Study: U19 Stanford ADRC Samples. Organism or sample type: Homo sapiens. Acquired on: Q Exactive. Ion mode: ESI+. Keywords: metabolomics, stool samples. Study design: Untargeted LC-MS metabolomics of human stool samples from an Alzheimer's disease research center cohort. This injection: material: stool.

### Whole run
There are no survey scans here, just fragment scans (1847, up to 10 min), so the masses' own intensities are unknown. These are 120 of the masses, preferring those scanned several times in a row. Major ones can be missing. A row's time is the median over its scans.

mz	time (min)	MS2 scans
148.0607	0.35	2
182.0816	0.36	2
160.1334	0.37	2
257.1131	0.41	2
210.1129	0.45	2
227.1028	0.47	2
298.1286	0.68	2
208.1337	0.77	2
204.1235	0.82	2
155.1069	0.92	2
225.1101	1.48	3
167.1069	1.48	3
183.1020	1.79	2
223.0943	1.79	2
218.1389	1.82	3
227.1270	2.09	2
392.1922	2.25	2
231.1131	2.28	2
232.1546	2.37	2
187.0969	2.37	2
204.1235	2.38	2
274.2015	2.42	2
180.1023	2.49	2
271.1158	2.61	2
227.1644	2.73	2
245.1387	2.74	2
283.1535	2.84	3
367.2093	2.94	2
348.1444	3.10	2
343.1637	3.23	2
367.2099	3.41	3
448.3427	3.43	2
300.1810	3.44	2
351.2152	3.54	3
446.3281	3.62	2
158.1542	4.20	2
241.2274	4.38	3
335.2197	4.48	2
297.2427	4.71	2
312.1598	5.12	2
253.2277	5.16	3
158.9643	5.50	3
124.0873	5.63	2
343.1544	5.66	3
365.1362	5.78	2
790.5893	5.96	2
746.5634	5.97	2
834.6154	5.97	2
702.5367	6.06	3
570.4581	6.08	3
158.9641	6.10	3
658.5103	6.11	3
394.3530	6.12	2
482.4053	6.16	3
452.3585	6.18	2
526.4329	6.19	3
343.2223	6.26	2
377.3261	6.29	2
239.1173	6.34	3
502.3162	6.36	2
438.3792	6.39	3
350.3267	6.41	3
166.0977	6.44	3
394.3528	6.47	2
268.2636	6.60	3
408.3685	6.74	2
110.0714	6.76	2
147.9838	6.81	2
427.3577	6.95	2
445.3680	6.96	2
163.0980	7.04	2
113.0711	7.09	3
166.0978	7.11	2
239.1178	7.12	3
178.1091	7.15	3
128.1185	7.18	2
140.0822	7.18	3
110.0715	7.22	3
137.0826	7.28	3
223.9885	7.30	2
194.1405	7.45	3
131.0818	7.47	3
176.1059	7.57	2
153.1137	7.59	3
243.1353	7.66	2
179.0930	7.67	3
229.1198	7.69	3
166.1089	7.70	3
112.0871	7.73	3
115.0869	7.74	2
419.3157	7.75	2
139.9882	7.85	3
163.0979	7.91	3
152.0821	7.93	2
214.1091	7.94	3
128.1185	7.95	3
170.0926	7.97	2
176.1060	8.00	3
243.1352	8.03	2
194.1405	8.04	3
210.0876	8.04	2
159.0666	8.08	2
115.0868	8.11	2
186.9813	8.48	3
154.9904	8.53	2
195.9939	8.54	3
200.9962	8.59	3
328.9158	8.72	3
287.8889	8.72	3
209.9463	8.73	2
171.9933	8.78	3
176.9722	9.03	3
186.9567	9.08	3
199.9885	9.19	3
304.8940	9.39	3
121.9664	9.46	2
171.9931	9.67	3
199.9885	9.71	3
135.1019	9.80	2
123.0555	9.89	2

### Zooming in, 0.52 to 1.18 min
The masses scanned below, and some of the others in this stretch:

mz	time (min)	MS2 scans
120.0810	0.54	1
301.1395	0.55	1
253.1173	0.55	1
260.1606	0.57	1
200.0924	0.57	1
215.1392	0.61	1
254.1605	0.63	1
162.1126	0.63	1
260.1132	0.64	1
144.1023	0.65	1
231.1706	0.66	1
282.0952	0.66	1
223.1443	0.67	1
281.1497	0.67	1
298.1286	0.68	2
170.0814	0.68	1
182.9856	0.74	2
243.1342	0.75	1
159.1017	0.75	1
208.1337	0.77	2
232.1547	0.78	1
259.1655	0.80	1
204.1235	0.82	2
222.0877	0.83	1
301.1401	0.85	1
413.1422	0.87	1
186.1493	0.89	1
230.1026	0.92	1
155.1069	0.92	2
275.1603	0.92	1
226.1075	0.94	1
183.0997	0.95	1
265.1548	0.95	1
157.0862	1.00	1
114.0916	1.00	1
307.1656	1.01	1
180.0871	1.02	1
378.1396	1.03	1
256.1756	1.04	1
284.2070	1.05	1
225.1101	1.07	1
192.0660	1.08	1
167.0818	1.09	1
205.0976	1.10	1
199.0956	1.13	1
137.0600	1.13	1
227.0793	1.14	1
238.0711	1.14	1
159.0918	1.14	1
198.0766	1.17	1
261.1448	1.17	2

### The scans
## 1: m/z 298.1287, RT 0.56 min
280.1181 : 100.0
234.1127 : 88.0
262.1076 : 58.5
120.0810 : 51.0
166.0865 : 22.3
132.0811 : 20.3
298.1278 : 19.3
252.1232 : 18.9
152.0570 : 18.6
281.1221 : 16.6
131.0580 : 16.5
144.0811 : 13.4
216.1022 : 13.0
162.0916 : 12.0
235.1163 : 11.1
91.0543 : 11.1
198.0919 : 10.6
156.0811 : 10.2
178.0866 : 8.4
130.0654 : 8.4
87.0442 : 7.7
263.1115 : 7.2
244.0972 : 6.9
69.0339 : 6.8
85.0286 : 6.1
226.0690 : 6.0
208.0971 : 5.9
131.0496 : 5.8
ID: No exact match. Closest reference: a known compound, O=CC(NC(Cc1ccccc1)C(=O)O)C(O)C(O)C(O)CO ([M+H]+ 328.1391), shifted by -30.0106 (-CH2O). Ion C14H20NO6+, neutral C14H19NO6. The link is tentative.
Peak formulas, by exact mass: 69.0339: C4H5O+; 85.0286: C4H5O2+; 87.0442: C4H7O2+; 91.0543: C7H7+; 120.0810: C8H10N+ (loss of C6H10O6); 130.0654: C9H8N+ (loss of C5H12O6); 131.0496: C9H7O+ (loss of C5H13NO5); 132.0811: C9H10N+ (loss of C5H10O6); 144.0811: C10H10N+ (loss of C4H10O6); 156.0811: C11H10N+; 162.0916: C10H12NO+ (loss of C4H8O5); 166.0865: C9H12NO2+ (loss of C5H8O4); 178.0866: C10H12NO2+ (loss of C4H8O4); 198.0919: C13H12NO+; 208.0971: C11H14NO3+ (loss of C3H6O3); 216.1022: C13H14NO2+; 234.1127: C13H16NO3+ (loss of CH2O2 + H2O); 244.0972: C14H14NO3+ (loss of 3 H2O); 252.1232: C13H18NO4+ (loss of CH2O2); 262.1076: C14H16NO4+ (loss of 2 H2O); 280.1181: C14H18NO5+ (loss of H2O); 298.1278: precursor

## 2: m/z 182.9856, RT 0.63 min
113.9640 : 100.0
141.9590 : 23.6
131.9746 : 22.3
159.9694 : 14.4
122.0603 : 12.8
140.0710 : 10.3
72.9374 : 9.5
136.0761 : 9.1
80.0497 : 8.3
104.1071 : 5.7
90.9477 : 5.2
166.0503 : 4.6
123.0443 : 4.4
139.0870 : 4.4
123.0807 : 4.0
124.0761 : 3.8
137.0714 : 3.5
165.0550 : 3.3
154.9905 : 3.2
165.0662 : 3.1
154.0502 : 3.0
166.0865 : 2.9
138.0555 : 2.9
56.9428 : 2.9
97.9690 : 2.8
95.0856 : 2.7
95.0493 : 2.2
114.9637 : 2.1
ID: Likely inorganic or metal-containing ion.

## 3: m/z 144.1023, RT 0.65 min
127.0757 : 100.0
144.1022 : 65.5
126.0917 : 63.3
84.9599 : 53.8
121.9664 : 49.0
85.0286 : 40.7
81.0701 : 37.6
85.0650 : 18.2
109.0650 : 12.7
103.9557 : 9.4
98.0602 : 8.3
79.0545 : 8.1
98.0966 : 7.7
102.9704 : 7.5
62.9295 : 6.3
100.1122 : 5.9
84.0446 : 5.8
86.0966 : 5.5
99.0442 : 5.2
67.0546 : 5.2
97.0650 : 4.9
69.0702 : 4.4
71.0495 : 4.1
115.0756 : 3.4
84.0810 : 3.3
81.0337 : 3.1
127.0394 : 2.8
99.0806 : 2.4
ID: The ion is C7H14NO2+.
Peak formulas, by exact mass: 67.0546: C5H7+ (loss of C2H7NO2); 69.0702: C5H9+ (loss of C2H5NO2); 71.0495: C4H7O+ (loss of C3H7NO); 79.0545: C6H7+; 81.0701: C6H9+ (loss of CH5NO2); 84.0446: C4H6NO+ (loss of C3H8O); 85.0286: C4H5O2+ (loss of C3H9N); 85.0650: C5H9O+ (loss of C2H5NO); 86.0966: C5H12N+ (loss of C2H2O2); 97.0650: C6H9O+ (loss of CH5NO); 98.0602: C5H8NO+ (loss of C2H6O); 98.0966: C6H12N+ (loss of CH2O2); 99.0442: C5H7O2+ (loss of C2H7N); 100.1122: C6H14N+ (loss of CO2); 109.0650: C7H9O+ (loss of H2O + NH3); 126.0917: C7H12NO+ (loss of H2O); 127.0757: C7H11O2+ (loss of NH3); 144.1022: precursor

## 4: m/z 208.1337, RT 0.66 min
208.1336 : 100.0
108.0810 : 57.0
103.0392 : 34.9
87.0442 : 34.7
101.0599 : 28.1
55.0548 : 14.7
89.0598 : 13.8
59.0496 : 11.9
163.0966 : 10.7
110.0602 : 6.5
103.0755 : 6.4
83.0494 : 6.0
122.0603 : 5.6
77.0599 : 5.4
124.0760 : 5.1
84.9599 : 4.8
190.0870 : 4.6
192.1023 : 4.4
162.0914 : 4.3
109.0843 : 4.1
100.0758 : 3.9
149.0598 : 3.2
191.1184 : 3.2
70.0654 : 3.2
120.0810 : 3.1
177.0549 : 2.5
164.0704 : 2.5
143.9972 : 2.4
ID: The ion is C12H18NO2+.
Peak formulas, by exact mass: 55.0548: C4H7+ (loss of C8H11NO2); 59.0496: C3H7O+ (loss of C9H11NO); 70.0654: C4H8N+ (loss of C8H10O2); 77.0599: C3H9O2+ (loss of C9H9N); 83.0494: C5H7O+ (loss of C7H11NO); 87.0442: C4H7O2+ (loss of C8H11N); 100.0758: C5H10NO+ (loss of C7H8O); 101.0599: C5H9O2+ (loss of C7H9N); 103.0755: C5H11O2+ (loss of C7H7N); 108.0810: C7H10N+ (loss of C5H8O2); 110.0602: C6H8NO+ (loss of C6H10O); 120.0810: C8H10N+ (loss of C4H8O2); 122.0603: C7H8NO+ (loss of C5H10O); 124.0760: C7H10NO+ (loss of C5H8O); 149.0598: C9H9O2+ (loss of C3H9N); 162.0914: C10H12NO+ (loss of C2H6O); 164.0704: C9H10NO2+ (loss of C3H8); 192.1023: C11H14NO2+ (loss of CH4); 208.1336: precursor

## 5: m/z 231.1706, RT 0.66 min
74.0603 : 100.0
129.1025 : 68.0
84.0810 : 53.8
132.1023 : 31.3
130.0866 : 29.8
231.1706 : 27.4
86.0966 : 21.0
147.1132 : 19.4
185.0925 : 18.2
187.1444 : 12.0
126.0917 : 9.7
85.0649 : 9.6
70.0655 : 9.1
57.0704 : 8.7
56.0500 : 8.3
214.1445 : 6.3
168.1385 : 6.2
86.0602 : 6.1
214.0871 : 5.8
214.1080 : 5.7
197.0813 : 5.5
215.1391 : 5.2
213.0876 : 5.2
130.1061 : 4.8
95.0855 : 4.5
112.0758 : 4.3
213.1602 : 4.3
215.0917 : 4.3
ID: Likely formula C11H22N2O3 ([M+H]+, ion C11H23N2O3+).
Chance of each structure for C11H22N2O3 [M+H]+: 6-amino-2-(3-methylbutanoylamino)hexanoic acid, CC(C)CC(=O)NC(CCCCN)C(=O)O 11%; other 89%
Peak formulas, by exact mass: 56.0500: C3H6N+ (loss of C8H17NO3); 57.0704: C4H9+ (loss of C7H14N2O3); 70.0655: C4H8N+ (loss of C7H15NO3); 74.0603: C3H8NO+ (loss of C8H15NO2); 84.0810: C5H10N+ (loss of C6H13NO3); 85.0649: C5H9O+ (loss of C6H14N2O2); 86.0602: C4H8NO+ (loss of C7H15NO2); 86.0966: C5H12N+ (loss of C6H11NO3); 95.0855: C7H11+ (loss of C4H12N2O3); 112.0758: C6H10NO+ (loss of C5H13NO2); 126.0917: C7H12NO+ (loss of C4H11NO2); 129.1025: C6H13N2O+ (loss of C5H10O2); 130.0866: C6H12NO2+ (loss of C5H11NO); 132.1023: C6H14NO2+ (loss of C5H9NO); 147.1132: C6H15N2O2+ (loss of C5H8O); 168.1385: C10H18NO+ (loss of CH5NO2); 187.1444: C9H19N2O2+ (loss of C2H4O); 213.1602: C11H21N2O2+ (loss of H2O); 214.1445: C11H20NO3+ (loss of NH3); 215.1391: C10H19N2O3+ (loss of CH4); 231.1706: precursor

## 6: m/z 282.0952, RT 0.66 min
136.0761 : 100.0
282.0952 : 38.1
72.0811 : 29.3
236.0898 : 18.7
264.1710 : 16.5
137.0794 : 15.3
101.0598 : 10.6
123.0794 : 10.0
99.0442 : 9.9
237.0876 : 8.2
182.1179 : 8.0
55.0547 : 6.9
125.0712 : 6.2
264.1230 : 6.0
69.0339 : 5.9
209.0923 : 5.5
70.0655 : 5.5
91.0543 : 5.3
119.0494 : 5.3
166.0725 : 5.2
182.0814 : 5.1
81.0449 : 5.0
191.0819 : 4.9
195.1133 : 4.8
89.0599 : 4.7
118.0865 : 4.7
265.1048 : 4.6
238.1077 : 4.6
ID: Best ion formula, uncertain: C11H17NNaO6+.
Peak formulas, by exact mass: 55.0547: C4H7+; 69.0339: C4H5O+; 70.0655: C4H8N+; 72.0811: C4H10N+; 89.0599: C4H9O2+ (loss of C7H8NNaO4); 91.0543: C7H7+ (loss of C4H10NNaO6); 99.0442: C5H7O2+ (loss of C6H10NNaO4); 101.0598: C5H9O2+ (loss of C6H8NNaO4); 118.0865: C5H12NO2+ (loss of C6H5NaO4); 119.0494: C8H7O+; 136.0761: C8H10NO+ (loss of C3H7NaO5); 182.0814: C9H12NO3+ (loss of C2H5NaO3); 236.0898: C10H15NNaO4+ (loss of CH2O2); 282.0952: precursor

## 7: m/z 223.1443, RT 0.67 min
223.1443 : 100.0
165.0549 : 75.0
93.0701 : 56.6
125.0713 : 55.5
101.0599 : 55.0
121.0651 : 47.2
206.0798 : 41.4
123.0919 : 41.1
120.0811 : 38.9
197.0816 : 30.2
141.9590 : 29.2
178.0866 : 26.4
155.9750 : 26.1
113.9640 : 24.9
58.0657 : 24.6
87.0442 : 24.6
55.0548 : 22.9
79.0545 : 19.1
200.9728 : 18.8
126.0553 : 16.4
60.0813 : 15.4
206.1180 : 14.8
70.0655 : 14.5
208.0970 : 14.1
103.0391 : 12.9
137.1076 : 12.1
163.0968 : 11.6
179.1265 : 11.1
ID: Best ion formula, uncertain: C12H19N2O2+.
Peak formulas, by exact mass: 55.0548: C4H7+ (loss of C8H12N2O2); 58.0657: C3H8N+ (loss of C9H11NO2); 60.0813: C3H10N+ (loss of C9H9NO2); 70.0655: C4H8N+ (loss of C8H11NO2); 79.0545: C6H7+ (loss of C6H12N2O2); 87.0442: C4H7O2+ (loss of C8H12N2); 93.0701: C7H9+ (loss of C5H10N2O2); 101.0599: C5H9O2+ (loss of C7H10N2); 120.0811: C8H10N+ (loss of C4H9NO2); 121.0651: C8H9O+ (loss of C4H10N2O); 123.0919: C7H11N2+ (loss of C5H8O2); 125.0713: C6H9N2O+ (loss of C6H10O); 126.0553: C6H8NO2+ (loss of C6H11N); 137.1076: C8H13N2+ (loss of C4H6O2); 178.0866: C10H12NO2+ (loss of C2H7N); 206.1180: C12H16NO2+ (loss of NH3); 223.1443: precursor

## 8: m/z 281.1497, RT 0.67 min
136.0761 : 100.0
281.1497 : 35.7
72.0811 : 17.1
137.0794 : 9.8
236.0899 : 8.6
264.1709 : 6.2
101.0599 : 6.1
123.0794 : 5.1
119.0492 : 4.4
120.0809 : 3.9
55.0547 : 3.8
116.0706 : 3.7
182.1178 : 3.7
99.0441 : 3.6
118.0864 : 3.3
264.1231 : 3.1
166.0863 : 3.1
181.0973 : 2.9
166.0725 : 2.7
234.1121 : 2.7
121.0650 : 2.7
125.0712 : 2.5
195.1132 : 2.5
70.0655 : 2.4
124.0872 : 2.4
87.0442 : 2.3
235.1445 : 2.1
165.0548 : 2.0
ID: Tentatively Val-Tyr, CC(C)C(N)C(=O)NC(Cc1ccc(O)cc1)C(=O)O or a related isomer (C14H20N2O4, [M+H]+).
Chance of each structure for C14H20N2O4 [M+H]+: Val-Tyr, CC(C)C(N)C(=O)NC(Cc1ccc(O)cc1)C(=O)O 21%; Tyrosyl-Valine, CC(C)C(NC(=O)C(N)Cc1ccc(O)cc1)C(=O)O 5%; other 74%
Peak formulas, by exact mass: 72.0811: C4H10N+; 101.0599: C5H9O2+ (loss of C9H12N2O2); 119.0492: C8H7O+ (loss of C6H14N2O3); 136.0761: C8H10NO+ (loss of C6H11NO3); 281.1497: precursor

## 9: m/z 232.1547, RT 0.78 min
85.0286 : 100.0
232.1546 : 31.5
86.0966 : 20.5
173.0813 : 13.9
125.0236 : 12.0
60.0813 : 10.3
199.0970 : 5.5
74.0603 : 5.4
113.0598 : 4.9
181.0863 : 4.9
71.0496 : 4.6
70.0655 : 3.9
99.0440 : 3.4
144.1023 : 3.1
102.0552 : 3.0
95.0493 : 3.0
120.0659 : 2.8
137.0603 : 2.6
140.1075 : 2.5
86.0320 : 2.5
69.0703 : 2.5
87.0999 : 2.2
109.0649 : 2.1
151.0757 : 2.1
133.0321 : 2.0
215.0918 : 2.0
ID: Lipid: CAR 4:0 (C11H21NO4, [M+H]+).
Peak formulas, by exact mass: 60.0813: C3H10N+ (loss of C8H12O4); 71.0496: C4H7O+ (loss of C7H15NO3); 74.0603: C3H8NO+ (loss of C8H14O3); 85.0286: C4H5O2+ (loss of C7H17NO2); 86.0966: C5H12N+ (loss of C6H10O4); 113.0598: C6H9O2+ (loss of C5H13NO2); 125.0236: C6H5O3+; 173.0813: C8H13O4+ (loss of C3H9N); 232.1546: precursor

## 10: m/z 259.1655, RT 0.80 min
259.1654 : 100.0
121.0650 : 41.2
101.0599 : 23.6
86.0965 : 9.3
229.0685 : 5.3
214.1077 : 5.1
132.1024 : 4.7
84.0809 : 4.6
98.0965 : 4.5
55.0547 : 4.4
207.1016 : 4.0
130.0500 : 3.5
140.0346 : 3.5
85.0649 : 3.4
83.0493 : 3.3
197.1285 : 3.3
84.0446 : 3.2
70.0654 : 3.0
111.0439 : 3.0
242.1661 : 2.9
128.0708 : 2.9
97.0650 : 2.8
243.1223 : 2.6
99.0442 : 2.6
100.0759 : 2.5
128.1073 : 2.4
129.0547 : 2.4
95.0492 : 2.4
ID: Best ion formula, uncertain: C12H23N2O4+.
Chance of each structure for C12H19NO4 [M+NH4]+: CCC(C)C(NCc1ccc(CO)o1)C(=O)O 7%; CC(C)CC(NCc1ccc(CO)o1)C(=O)O 4%; other 89%
Peak formulas, by exact mass: 55.0547: C4H7+; 70.0654: C4H8N+ (loss of C8H15NO4); 83.0493: C5H7O+ (loss of C7H16N2O3); 84.0446: C4H6NO+ (loss of C8H17NO3); 84.0809: C5H10N+ (loss of C7H13NO4); 85.0649: C5H9O+ (loss of C7H14N2O3); 86.0965: C5H12N+ (loss of C7H11NO4); 95.0492: C6H7O+ (loss of C6H16N2O3); 97.0650: C6H9O+ (loss of C6H14N2O3); 98.0965: C6H12N+ (loss of C6H11NO4); 99.0442: C5H7O2+ (loss of C7H16N2O2); 100.0759: C5H10NO+ (loss of C7H13NO3); 101.0599: C5H9O2+ (loss of C7H14N2O2); 111.0439: C6H7O2+ (loss of C6H16N2O2); 121.0650: C8H9O+; 128.0708: C6H10NO2+ (loss of C6H13NO2); 128.1073: C7H14NO+ (loss of C5H9NO3); 129.0547: C6H9O3+ (loss of C6H14N2O); 130.0500: C5H8NO3+ (loss of C7H15NO); 132.1024: C6H14NO2+ (loss of C6H9NO2); 140.0346: C6H6NO3+; 197.1285: C10H17N2O2+ (loss of C2H6O2); 214.1077: C10H16NO4+ (loss of C2H7N); 259.1654: precursor

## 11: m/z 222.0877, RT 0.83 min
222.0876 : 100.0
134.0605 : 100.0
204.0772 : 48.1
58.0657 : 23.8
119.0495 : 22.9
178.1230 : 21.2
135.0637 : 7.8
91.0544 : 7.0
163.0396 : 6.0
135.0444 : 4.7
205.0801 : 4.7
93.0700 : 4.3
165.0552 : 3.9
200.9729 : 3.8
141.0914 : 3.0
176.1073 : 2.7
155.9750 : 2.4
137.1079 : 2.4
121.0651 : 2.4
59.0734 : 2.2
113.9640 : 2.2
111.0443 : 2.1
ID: Likely formula C10H11N3O3 ([M+H]+, ion C10H12N3O3+).
Peak formulas, by exact mass: 58.0657: C3H8N+ (loss of C7H4N2O3); 91.0544: C7H7+ (loss of C3H5N3O3); 93.0700: C7H9+ (loss of C3H3N3O3); 119.0495: C8H7O+ (loss of C2H5N3O2); 134.0605: C8H8NO+ (loss of C2H4N2O2); 135.0444: C8H7O2+ (loss of C2H5N3O); 163.0396: C9H7O3+ (loss of CH5N3); 204.0772: C10H10N3O2+ (loss of H2O); 222.0876: precursor

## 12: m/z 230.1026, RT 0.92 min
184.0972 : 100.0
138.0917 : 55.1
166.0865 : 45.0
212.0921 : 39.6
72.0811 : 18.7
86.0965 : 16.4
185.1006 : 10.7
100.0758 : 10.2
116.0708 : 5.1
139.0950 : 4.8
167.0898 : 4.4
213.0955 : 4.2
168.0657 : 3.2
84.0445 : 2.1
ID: The ion is C10H16NO5+. Class: Carboxylic acids and derivatives.
Peak formulas, by exact mass: 72.0811: C4H10N+ (loss of C6H6O5); 86.0965: C5H12N+ (loss of C5H4O5); 100.0758: C5H10NO+ (loss of C5H6O4); 116.0708: C5H10NO2+ (loss of C5H6O3); 138.0917: C8H12NO+ (loss of C2H4O4); 166.0865: C9H12NO2+ (loss of CH2O2 + H2O); 184.0972: C9H14NO3+ (loss of CH2O2); 212.0921: C10H14NO4+ (loss of H2O)

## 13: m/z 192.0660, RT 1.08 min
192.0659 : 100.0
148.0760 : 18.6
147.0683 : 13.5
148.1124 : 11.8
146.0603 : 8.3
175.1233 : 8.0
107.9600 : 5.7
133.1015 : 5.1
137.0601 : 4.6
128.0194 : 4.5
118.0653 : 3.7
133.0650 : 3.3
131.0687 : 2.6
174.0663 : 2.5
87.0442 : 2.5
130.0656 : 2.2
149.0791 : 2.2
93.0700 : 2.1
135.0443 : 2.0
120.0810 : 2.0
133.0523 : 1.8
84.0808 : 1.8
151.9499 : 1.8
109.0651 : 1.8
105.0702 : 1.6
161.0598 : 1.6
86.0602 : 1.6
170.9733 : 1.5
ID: The ion is C10H10NO3+. Possibly formed in the source.
Peak formulas, by exact mass: 87.0442: C4H7O2+ (loss of C6H3NO); 93.0700: C7H9+ (loss of C3HNO3); 105.0702: C8H9+ (loss of C2HNO3); 109.0651: C7H9O+ (loss of C3HNO2); 118.0653: C8H8N+ (loss of C2H2O3); 120.0810: C8H10N+ (loss of C2O3); 130.0656: C9H8N+ (loss of CH2O3); 133.0650: C9H9O+ (loss of CHNO2); 135.0443: C8H7O2+ (loss of C2H3NO); 137.0601: C8H9O2+ (loss of C2HNO); 146.0603: C9H8NO+ (loss of CH2O2); 147.0683: C9H9NO+•; 148.0760: C9H10NO+ (loss of CO2); 192.0659: precursor

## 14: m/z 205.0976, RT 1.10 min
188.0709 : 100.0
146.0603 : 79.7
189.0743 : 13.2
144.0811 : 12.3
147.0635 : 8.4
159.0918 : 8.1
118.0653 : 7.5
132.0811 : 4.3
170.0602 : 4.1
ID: [M+H]+, C11H12N2O2, NC(Cc1c[nH]c2ccccc12)C(=O)O, Tryptophan [level 2] The spectrum does not separate it from O=C(O)CNCc1c[nH]c2ccccc12.
Peak formulas, by exact mass: 118.0653: C8H8N+ (loss of C3H5NO2); 132.0811: C9H10N+ (loss of C2H3NO2); 144.0811: C10H10N+ (loss of CH3NO2); 146.0603: C9H8NO+ (loss of C2H5NO); 159.0918: C10H11N2+ (loss of CH2O2); 170.0602: C11H8NO+ (loss of H2O + NH3); 188.0709: C11H10NO2+ (loss of NH3)

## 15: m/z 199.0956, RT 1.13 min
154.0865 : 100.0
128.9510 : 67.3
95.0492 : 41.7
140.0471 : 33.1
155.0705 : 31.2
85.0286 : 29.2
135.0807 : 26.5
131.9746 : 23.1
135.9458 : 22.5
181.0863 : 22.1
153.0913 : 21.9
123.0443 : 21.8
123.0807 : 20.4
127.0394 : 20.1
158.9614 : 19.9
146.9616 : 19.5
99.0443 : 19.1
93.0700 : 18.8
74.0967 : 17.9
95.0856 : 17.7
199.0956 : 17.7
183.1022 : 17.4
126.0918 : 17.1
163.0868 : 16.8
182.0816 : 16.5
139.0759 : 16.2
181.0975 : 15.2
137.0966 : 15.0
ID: Precursor loses H2O to 181.0863, CH2O2 to 153.0913, CH2O2 + H2O to 135.0807. By mass alone: 155.0705 C8H11O3+, 154.0865 C8H12NO2+, 139.0759 C8H11O2+, 137.0966 C9H13O+, 135.0807 C9H11O+, 127.0394 C6H7O3+, 126.0918 C7H12NO+, 123.0807 C8H11O+, 123.0443 C7H7O2+, 99.0443 C5H7O2+, 95.0856 C7H11+, 95.0492 C6H7O+, 93.0700 C7H9+, 85.0286 C4H5O2+. No formula scored well. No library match.

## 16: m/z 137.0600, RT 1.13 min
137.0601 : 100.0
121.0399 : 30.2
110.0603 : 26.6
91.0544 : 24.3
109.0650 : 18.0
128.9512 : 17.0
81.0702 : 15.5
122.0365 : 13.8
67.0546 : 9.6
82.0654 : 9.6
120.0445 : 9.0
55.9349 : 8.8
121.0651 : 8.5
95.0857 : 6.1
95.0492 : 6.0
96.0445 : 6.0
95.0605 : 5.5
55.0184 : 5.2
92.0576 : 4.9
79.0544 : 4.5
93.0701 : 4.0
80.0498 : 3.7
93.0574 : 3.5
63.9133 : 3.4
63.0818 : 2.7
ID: Likely formula C8H8O2 ([M+H]+, ion C8H9O2+).

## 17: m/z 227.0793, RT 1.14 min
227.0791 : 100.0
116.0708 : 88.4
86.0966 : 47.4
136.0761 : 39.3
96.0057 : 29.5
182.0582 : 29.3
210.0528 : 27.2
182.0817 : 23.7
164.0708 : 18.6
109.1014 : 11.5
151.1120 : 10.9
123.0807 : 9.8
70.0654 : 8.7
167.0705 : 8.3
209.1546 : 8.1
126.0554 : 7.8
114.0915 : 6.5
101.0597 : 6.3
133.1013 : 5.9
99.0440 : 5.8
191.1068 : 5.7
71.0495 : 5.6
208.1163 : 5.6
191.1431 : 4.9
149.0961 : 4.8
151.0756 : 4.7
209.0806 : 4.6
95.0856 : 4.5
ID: Elutes with scan 14, and the two masses fit one molecule, C11H12N2O2, as [M+H]+ there and [M+Na]+ here. [M+Na]+ of C11H12N2O2; best candidate, uncertain: Tryptophan, NC(Cc1c[nH]c2ccccc12)C(=O)O.
Chance of each structure for C11H12N2O2 [M+Na]+: Tryptophan, NC(Cc1c[nH]c2ccccc12)C(=O)O 53%; other 47%
Peak formulas, by exact mass: 70.0654: C4H8N+ (loss of C7H4NNaO2); 71.0495: C4H7O+ (loss of C7H5N2NaO); 95.0856: C7H11+ (loss of C4HN2NaO2); 96.0057: C2H3NNaO2+ (loss of C9H9N); 99.0440: C5H7O2+ (loss of C6H5N2Na); 101.0597: C5H9O2+ (loss of C6H3N2Na); 116.0708: C5H10NO2+ (loss of C6H2NNa); 123.0807: C8H11O+ (loss of C3HN2NaO); 126.0554: C6H8NO2+ (loss of C5H4NNa); 136.0761: C8H10NO+ (loss of C3H2NNaO); 151.0756: C9H11O2+ (loss of C2HN2Na); 164.0708: C9H10NO2+ (loss of C2H2NNa); 182.0582: C10H9NNaO+ (loss of CH3NO); 182.0817: C10H11N2Na+•; 210.0528: C11H9NNaO2+ (loss of NH3); 227.0791: precursor

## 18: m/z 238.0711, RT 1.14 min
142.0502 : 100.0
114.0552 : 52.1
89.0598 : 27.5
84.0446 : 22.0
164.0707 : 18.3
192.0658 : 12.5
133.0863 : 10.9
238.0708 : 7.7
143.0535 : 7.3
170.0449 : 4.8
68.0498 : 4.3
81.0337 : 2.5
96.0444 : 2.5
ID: [M+H]+ of C11H11NO5; best candidate, uncertain: O=C(CN1C(=O)CCC1C(=O)O)c1ccco1.
Chance of each structure for C11H11NO5 [M+H]+: O=C(CN1C(=O)CCC1C(=O)O)c1ccco1 69%; other 31%
Peak formulas, by exact mass: 68.0498: C4H6N+ (loss of C7H6O5); 84.0446: C4H6NO+ (loss of C7H6O4); 114.0552: C5H8NO2+ (loss of C6H4O3); 142.0502: C6H8NO3+ (loss of C5H4O2); 164.0707: C9H10NO2+ (loss of C2H2O3); 170.0449: C7H8NO4+ (loss of C4H4O); 192.0658: C10H10NO3+ (loss of CH2O2); 238.0708: precursor

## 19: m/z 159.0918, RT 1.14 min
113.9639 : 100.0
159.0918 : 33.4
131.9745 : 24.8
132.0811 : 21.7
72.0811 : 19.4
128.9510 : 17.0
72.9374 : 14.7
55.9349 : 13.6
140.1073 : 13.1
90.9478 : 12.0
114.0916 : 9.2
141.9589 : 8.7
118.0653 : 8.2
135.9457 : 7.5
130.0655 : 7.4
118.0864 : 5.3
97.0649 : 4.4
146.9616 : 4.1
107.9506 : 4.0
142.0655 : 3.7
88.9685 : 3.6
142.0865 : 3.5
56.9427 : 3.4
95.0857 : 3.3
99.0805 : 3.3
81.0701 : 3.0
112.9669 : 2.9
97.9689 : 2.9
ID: Best ion formula, uncertain: C10H11N2+. Some main peaks are unassigned, so the spectrum may be mixed.

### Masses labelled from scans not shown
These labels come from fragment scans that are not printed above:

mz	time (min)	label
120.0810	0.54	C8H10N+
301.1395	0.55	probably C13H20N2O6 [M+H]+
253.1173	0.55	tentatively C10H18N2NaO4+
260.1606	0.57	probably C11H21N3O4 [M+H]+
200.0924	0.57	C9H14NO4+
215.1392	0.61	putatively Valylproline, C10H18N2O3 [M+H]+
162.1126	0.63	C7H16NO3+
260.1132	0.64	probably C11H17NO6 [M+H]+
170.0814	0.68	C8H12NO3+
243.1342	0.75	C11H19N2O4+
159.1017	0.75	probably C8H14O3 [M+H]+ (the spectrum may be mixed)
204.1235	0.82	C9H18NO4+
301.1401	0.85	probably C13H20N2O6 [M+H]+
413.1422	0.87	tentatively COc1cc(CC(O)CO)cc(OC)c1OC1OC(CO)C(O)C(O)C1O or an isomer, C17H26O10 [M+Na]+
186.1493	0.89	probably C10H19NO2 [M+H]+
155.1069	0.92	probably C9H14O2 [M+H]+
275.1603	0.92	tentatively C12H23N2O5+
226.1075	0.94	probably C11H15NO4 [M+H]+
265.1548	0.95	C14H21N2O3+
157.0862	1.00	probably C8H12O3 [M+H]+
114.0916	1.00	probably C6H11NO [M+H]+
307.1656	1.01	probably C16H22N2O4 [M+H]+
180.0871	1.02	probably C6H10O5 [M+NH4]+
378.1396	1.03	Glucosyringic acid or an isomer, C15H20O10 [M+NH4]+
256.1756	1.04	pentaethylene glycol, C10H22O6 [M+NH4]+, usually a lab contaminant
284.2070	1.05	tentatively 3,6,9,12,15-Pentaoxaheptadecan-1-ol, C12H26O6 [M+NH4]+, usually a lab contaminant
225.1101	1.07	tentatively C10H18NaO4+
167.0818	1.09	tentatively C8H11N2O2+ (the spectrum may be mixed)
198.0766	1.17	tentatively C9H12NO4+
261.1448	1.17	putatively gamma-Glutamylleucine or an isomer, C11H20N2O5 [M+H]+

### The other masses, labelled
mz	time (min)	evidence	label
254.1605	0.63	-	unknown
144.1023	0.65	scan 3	C7H14NO2+
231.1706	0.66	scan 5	probably C11H22N2O3 [M+H]+
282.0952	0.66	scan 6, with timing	probably [M+Na]+ of the molecule that gives 260.1132 (C11H17NO6)
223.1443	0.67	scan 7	tentatively C12H19N2O2+
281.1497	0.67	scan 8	tentatively Val-Tyr or an isomer, C14H20N2O4 [M+H]+
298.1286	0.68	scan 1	probably C14H19NO6 [M+H]+
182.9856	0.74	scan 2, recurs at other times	probably an inorganic or metal-containing ion (perhaps background, or a peak's tail)
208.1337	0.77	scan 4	C12H18NO2+
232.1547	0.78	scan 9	CAR 4:0, C11H21NO4 [M+H]+
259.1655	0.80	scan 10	tentatively C12H23N2O4+
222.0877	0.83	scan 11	probably C10H11N3O3 [M+H]+
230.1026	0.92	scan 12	C10H16NO5+
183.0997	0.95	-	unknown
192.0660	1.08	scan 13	C10H10NO3+
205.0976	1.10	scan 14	putatively Tryptophan or an isomer, C11H12N2O2 [M+H]+
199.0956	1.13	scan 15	unknown
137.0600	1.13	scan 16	probably C8H8O2 [M+H]+
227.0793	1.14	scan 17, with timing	probably [M+Na]+ of the molecule that gives 205.0976 (putatively Tryptophan or an isomer)
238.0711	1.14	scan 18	tentatively O=C(CN1C(=O)CCC1C(=O)O)c1ccco1, C11H11NO5 [M+H]+
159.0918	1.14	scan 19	tentatively C10H11N2+ (the spectrum may be mixed)

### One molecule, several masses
- At 0.64 min, 2 masses probably come from one molecule, C11H17NO6: 260.1132 [M+H]+ and 282.0952 [M+Na]+.
- At 1.10 min, 2 masses probably come from one molecule, putatively Tryptophan or an isomer (C11H12N2O2): 205.0976 [M+H]+ and 227.0793 [M+Na]+.